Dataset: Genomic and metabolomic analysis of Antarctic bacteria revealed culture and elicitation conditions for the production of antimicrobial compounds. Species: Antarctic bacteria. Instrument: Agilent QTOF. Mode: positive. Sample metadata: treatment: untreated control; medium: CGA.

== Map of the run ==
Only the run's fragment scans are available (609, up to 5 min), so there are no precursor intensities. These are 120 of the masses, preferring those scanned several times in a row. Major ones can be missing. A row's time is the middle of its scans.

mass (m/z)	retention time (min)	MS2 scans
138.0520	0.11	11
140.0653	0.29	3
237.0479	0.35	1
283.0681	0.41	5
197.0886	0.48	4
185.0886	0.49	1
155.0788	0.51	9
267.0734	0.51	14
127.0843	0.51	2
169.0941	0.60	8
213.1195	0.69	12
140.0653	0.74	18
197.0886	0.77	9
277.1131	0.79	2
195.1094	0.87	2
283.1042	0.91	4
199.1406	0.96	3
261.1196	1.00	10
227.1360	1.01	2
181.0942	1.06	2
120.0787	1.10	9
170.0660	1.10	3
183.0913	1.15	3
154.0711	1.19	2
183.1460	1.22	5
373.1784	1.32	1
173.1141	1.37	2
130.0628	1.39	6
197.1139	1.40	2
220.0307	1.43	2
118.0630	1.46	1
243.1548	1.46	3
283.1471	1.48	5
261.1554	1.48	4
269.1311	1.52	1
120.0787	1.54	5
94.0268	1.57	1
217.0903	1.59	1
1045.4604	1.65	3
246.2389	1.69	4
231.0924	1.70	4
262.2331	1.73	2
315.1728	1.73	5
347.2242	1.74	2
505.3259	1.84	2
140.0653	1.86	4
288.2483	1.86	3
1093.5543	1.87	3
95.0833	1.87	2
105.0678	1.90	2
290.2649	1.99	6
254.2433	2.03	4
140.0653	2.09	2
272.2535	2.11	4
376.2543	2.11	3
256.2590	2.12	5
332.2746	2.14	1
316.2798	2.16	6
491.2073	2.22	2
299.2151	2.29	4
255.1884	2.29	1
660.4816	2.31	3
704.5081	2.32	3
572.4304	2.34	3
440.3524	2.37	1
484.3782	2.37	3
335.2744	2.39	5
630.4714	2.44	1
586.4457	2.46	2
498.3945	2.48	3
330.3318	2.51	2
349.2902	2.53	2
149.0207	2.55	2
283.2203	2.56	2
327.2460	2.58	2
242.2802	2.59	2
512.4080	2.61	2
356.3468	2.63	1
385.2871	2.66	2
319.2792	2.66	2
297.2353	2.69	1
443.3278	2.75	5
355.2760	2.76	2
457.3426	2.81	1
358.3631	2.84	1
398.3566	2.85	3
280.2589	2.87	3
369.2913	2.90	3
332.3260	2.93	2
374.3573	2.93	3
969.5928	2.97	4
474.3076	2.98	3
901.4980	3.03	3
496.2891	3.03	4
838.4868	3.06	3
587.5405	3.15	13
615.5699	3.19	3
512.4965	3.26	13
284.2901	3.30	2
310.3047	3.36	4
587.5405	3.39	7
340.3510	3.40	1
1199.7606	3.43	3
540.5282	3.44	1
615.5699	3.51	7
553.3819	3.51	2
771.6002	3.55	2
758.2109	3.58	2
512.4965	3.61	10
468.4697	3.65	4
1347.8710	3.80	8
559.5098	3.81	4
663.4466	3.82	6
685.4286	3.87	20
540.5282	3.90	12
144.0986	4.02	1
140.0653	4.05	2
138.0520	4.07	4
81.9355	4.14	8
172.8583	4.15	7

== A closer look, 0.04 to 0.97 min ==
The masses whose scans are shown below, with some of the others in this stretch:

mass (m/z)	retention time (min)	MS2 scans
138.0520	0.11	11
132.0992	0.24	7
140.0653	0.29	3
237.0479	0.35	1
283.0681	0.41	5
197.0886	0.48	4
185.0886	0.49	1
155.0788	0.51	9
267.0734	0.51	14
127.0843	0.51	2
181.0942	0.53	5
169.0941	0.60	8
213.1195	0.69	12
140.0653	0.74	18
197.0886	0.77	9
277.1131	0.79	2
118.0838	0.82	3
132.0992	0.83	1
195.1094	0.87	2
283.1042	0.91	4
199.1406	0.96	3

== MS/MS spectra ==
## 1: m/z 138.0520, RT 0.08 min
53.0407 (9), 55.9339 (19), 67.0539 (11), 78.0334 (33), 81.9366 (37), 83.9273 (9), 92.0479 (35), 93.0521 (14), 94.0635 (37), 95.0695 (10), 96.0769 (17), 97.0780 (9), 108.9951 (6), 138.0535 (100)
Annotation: The ion is C7H8NO2+.

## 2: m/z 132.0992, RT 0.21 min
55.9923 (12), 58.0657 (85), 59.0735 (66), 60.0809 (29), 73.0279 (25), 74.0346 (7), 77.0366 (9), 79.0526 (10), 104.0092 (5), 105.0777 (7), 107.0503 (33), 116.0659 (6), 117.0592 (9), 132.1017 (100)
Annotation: Fragments with one fitting formula: 60.0809 C3H10N+, 58.0657 C3H8N+.

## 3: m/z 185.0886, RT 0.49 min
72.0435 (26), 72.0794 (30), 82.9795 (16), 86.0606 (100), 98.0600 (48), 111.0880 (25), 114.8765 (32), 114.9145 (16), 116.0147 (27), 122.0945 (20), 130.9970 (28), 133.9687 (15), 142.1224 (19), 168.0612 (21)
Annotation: Neutral losses: NH3 to 168.0612, C2H2O3 to 111.0880. Fragments with one fitting formula: 86.0606 C4H8NO+, 72.0794 C4H10N+, 72.0435 C3H6NO+.

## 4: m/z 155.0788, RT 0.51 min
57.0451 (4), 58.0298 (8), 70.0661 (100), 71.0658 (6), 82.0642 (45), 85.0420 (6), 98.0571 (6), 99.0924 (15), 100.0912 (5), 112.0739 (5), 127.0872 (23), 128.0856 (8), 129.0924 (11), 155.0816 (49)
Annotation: [M+H]+ of C7H10N2O2; probably Cyclo-prolylglycine, O=C1NCC(=O)N2CCCC12 or a near isomer. Likely class: Carboxylic acids and derivatives.
Assigned peaks: 58.0298: C2H4NO+; 70.0661: C4H8N+; 82.0642: C5H8N+; 99.0924: C5H11N2+; 112.0739: C6H10NO+; 127.0872: C6H11N2O+; 155.0816: precursor

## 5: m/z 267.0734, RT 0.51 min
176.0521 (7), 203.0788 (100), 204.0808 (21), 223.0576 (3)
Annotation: Ion formula probably C10H16N2NaO3S+. A better scan would help confirm this.
Assigned peaks: 176.0521: C10H10NS+; 203.0788: C9H12N2NaO2+
Ranked candidates for C10H16N2O3S [M+Na]+: Cyclo(L-Pro-OMet), C[S+]([O-])CCC1NC(=O)C2CCCN2C1=O, p=22%; none of these, p=78%

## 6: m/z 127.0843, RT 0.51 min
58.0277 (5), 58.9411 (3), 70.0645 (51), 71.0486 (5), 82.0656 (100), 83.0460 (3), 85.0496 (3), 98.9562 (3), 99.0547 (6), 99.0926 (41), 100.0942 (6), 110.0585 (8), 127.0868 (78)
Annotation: C6H11N2O+; most likely C6H10N2O as [M+H]+. No structure assigned.
Assigned peaks: 58.0277: C2H4NO+; 70.0645: C4H8N+; 71.0486: C4H7O+; 82.0656: C5H8N+; 99.0547: C4H7N2O+; 99.0926: C5H11N2+; 110.0585: C6H8NO+; 127.0868: precursor

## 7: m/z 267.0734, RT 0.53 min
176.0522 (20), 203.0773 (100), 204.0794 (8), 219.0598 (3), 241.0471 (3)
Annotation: Ion formula probably C10H16N2NaO3S+. A better scan would help confirm this.
Assigned peaks: 176.0522: C10H10NS+; 203.0773: C9H12N2NaO2+
Ranked candidates for C10H16N2O3S [M+Na]+: Cyclo(L-Pro-OMet), C[S+]([O-])CCC1NC(=O)C2CCCN2C1=O, p=22%; none of these, p=78%

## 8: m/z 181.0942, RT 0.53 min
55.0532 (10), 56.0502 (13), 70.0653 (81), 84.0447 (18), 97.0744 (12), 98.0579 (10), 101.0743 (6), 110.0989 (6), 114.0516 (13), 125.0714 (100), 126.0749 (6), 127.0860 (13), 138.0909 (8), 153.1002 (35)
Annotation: The ion is C9H13N2O2+.
Assigned peaks: 55.0532: C4H7+; 56.0502: C3H6N+; 70.0653: C4H8N+; 84.0447: C4H6NO+; 97.0744: C5H9N2+; 125.0714: C6H9N2O+; 127.0860: C6H11N2O+; 138.0909: C8H12NO+; 153.1002: C8H13N2O+

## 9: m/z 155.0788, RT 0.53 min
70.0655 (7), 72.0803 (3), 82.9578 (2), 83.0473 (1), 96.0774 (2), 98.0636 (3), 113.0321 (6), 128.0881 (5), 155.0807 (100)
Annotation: Neutral losses: C3H6 to 113.0321. Fragments with one fitting formula: 72.0803 C4H10N+, 70.0655 C4H8N+. Possible markers: 70.0655 (proline immonium).

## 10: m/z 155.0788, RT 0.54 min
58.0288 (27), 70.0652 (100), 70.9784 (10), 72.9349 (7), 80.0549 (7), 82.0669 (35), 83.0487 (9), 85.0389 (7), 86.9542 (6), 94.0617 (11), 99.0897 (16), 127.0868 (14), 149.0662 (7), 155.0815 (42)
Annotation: Fragments with one fitting formula: 99.0897 C5H11N2+, 85.0389 C3H5N2O+, 70.0652 C4H8N+, 58.0288 C2H4NO+. Possible markers: 70.0652 (proline immonium).

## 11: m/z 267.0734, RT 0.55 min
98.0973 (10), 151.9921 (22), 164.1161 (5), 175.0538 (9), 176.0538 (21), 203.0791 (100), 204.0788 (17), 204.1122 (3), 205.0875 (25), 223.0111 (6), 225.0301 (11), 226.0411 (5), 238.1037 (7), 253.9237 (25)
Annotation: Ion formula probably C10H16N2NaO3S+. A better scan would help confirm this.
Assigned peaks: 98.0973: C6H12N+; 176.0538: C10H10NS+; 203.0791: C9H12N2NaO2+; 225.0301: C7H10N2NaO3S+
Ranked candidates for C10H16N2O3S [M+Na]+: Cyclo(L-Pro-OMet), C[S+]([O-])CCC1NC(=O)C2CCCN2C1=O, p=22%; none of these, p=78%

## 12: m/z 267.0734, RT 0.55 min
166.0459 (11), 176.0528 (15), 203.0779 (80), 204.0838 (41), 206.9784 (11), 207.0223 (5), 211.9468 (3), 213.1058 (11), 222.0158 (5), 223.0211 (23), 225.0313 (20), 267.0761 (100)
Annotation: Ion formula probably C10H16N2NaO3S+. A better scan would help confirm this.
Assigned peaks: 166.0459: C6H9NNaO3+; 176.0528: C10H10NS+; 203.0779: C9H12N2NaO2+; 225.0313: C7H10N2NaO3S+; 267.0761: precursor
Ranked candidates for C10H16N2O3S [M+Na]+: Cyclo(L-Pro-OMet), C[S+]([O-])CCC1NC(=O)C2CCCN2C1=O, p=26%; none of these, p=74%

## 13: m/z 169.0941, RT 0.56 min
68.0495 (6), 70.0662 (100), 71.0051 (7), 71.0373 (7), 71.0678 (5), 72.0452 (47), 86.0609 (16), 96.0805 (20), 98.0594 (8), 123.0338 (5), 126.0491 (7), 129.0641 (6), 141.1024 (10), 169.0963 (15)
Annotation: Fragments with one fitting formula: 86.0609 C4H8NO+, 72.0452 C3H6NO+, 70.0662 C4H8N+. Possible markers: 70.0662 (proline immonium).

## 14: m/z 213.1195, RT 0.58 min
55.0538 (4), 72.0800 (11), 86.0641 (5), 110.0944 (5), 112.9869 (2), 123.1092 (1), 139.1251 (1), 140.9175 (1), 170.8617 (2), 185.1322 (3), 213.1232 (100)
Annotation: Fragments with one fitting formula: 72.0800 C4H10N+, 55.0538 C4H7+.

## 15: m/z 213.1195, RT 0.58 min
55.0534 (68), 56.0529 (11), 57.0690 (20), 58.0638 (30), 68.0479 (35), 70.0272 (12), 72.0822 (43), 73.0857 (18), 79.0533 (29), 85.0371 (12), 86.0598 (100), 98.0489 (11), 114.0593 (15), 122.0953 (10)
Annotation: Fragments with one fitting formula: 86.0598 C4H8NO+, 58.0638 C3H8N+, 57.0690 C4H9+, 55.0534 C4H7+.

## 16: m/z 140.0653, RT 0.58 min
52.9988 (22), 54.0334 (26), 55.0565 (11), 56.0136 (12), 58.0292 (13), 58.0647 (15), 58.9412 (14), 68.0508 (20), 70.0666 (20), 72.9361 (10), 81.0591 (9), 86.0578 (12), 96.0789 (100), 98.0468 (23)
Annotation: Not annotated.

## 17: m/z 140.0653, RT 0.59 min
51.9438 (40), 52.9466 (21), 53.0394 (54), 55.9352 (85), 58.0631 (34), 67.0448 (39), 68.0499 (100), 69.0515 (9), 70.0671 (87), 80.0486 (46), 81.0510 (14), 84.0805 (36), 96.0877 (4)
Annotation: Unassigned.

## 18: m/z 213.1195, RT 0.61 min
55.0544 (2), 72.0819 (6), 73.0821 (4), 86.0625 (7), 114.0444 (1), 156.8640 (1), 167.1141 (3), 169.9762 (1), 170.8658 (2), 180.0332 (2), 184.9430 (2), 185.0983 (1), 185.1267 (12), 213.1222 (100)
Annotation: Neutral losses: CH2O2 to 167.1141. Fragments with one fitting formula: 72.0819 C4H10N+, 55.0544 C4H7+.

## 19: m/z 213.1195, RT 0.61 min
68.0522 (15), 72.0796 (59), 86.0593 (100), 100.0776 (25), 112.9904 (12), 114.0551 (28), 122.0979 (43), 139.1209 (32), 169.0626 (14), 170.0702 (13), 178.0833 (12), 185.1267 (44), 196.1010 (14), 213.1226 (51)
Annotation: Neutral losses: H2O + NH3 to 178.0833, C2H2O3 to 139.1209. Fragments with one fitting formula: 86.0593 C4H8NO+, 72.0796 C4H10N+.

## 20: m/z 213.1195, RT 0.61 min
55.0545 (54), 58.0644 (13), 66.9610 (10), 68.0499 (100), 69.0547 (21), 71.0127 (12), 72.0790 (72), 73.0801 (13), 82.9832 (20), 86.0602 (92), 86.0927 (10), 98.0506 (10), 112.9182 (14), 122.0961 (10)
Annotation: Fragments with one fitting formula: 86.0602 C4H8NO+, 72.0790 C4H10N+, 58.0644 C3H8N+, 55.0545 C4H7+.

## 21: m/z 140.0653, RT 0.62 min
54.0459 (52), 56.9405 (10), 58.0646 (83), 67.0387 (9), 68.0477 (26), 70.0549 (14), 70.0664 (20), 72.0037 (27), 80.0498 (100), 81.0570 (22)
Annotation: Neutral losses: C5H8 to 72.0037.

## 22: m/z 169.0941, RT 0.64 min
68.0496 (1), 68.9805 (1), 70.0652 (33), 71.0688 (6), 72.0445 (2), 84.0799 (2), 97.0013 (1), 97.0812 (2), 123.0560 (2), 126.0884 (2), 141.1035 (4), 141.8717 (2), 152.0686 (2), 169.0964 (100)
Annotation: Candidate ion formulas, none certain: C6H14N2NaO2+ 0.08. Fragments with one fitting formula: 72.0445 C3H6NO+, 70.0652 C4H8N+. Possible markers: 70.0652 (proline immonium).

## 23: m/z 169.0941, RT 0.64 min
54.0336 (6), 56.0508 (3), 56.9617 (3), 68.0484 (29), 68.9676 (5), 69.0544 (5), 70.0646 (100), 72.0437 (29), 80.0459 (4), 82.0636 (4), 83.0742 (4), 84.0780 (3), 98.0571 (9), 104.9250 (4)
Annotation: Fragments with one fitting formula: 72.0437 C3H6NO+, 70.0646 C4H8N+. Possible markers: 70.0646 (proline immonium).

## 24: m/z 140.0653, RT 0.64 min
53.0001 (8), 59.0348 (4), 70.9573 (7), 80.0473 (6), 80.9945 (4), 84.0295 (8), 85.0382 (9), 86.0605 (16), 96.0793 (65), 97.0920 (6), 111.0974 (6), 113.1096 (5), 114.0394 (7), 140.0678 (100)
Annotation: Unknown.

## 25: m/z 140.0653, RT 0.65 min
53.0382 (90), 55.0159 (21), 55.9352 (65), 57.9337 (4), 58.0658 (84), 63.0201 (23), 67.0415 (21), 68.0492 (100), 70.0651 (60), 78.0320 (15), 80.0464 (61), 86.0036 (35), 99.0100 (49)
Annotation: Unknown.

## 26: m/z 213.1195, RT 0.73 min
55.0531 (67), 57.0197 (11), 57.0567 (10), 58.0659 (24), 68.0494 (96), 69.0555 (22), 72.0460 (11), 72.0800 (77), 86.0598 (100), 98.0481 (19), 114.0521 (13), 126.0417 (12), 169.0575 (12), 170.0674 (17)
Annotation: Fragments with one fitting formula: 86.0598 C4H8NO+, 72.0800 C4H10N+, 58.0659 C3H8N+, 55.0531 C4H7+.

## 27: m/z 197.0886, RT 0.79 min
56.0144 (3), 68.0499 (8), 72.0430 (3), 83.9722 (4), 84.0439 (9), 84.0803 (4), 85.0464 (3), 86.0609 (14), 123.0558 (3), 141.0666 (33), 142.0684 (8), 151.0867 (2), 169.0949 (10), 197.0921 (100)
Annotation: Neutral losses: CO to 169.0949. Fragments with one fitting formula: 86.0609 C4H8NO+, 84.0803 C5H10N+, 72.0430 C3H6NO+, 68.0499 C4H6N+.

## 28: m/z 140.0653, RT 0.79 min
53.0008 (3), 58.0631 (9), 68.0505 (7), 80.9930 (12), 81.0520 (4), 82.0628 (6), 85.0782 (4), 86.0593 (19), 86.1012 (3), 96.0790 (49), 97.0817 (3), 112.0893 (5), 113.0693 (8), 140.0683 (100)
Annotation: Neutral losses: C3H9N to 80.9930.

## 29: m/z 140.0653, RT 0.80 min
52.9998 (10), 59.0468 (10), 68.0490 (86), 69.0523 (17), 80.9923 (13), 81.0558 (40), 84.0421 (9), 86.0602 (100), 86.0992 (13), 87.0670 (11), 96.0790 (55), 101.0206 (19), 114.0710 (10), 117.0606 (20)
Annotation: Neutral losses: C3H9N to 80.9923.

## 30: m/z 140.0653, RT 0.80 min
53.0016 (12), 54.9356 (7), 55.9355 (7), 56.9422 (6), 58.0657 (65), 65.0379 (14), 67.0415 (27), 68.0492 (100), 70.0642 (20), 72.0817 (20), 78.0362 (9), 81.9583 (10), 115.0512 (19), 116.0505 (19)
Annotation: Unknown.

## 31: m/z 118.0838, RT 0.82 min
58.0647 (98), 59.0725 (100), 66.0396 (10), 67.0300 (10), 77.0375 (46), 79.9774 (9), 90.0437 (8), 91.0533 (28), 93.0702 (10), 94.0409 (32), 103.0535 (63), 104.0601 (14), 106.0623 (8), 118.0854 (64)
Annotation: Ion formula probably C5H12NO2+.

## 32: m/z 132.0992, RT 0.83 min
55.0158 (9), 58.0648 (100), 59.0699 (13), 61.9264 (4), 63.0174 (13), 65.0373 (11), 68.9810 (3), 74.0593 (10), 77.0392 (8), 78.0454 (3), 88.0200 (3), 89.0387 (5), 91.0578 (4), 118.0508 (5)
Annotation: Fragments with one fitting formula: 74.0593 C3H8NO+, 58.0648 C3H8N+.

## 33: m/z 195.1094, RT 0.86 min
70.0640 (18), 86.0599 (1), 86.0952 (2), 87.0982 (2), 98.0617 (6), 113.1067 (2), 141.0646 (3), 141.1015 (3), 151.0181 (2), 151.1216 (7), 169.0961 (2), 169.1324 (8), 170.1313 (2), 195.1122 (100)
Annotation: Fragments with one fitting formula: 113.1067 C6H13N2+, 86.0952 C5H12N+, 86.0599 C4H8NO+, 70.0640 C4H8N+. Possible markers: 70.0640 (proline immonium).

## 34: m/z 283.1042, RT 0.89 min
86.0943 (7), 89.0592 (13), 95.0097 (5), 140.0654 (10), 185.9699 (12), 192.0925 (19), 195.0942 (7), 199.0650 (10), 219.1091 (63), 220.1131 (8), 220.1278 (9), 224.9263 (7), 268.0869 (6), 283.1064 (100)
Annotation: Ion formula probably C16H15N2O3+. A better scan would help confirm this.

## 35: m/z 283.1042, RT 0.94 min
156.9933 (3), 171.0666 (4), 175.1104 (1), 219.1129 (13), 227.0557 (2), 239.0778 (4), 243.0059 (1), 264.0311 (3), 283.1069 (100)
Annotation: [M+Na]+ of C14H16N2O3: cyclo(tyrosyl-prolyl), O=C1NC(Cc2ccc(O)cc2)C(=O)N2CCCC12, or an isomer much like it. Likely class: Carboxylic acids and derivatives. This ion alone may not settle the call.
Assigned peaks: 219.1129: C12H15N2O2+; 239.0778: C12H12N2NaO2+; 283.1069: precursor

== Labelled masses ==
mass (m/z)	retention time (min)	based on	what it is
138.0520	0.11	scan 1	probably C7H8NO2+
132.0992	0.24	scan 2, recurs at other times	unknown (perhaps background, or a peak's tail)
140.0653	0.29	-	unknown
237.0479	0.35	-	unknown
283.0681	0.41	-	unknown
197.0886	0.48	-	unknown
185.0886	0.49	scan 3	unknown
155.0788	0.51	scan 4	likely Cyclo-prolylglycine or an isomer, C7H10N2O2 [M+H]+
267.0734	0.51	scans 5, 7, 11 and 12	tentatively C10H16N2NaO3S+
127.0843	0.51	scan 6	probably C6H10N2O [M+H]+
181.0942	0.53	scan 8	C9H13N2O2+
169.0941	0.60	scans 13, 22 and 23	unknown
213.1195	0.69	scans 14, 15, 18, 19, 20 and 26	unknown
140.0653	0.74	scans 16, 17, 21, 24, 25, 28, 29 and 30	unknown
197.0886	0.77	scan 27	unknown
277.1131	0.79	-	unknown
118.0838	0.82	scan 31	tentatively C5H12NO2+
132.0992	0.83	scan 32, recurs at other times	unknown (perhaps background, or a peak's tail)
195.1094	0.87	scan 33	unknown
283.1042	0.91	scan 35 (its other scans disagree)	likely cyclo(tyrosyl-prolyl) or an isomer, C14H16N2O3 [M+Na]+
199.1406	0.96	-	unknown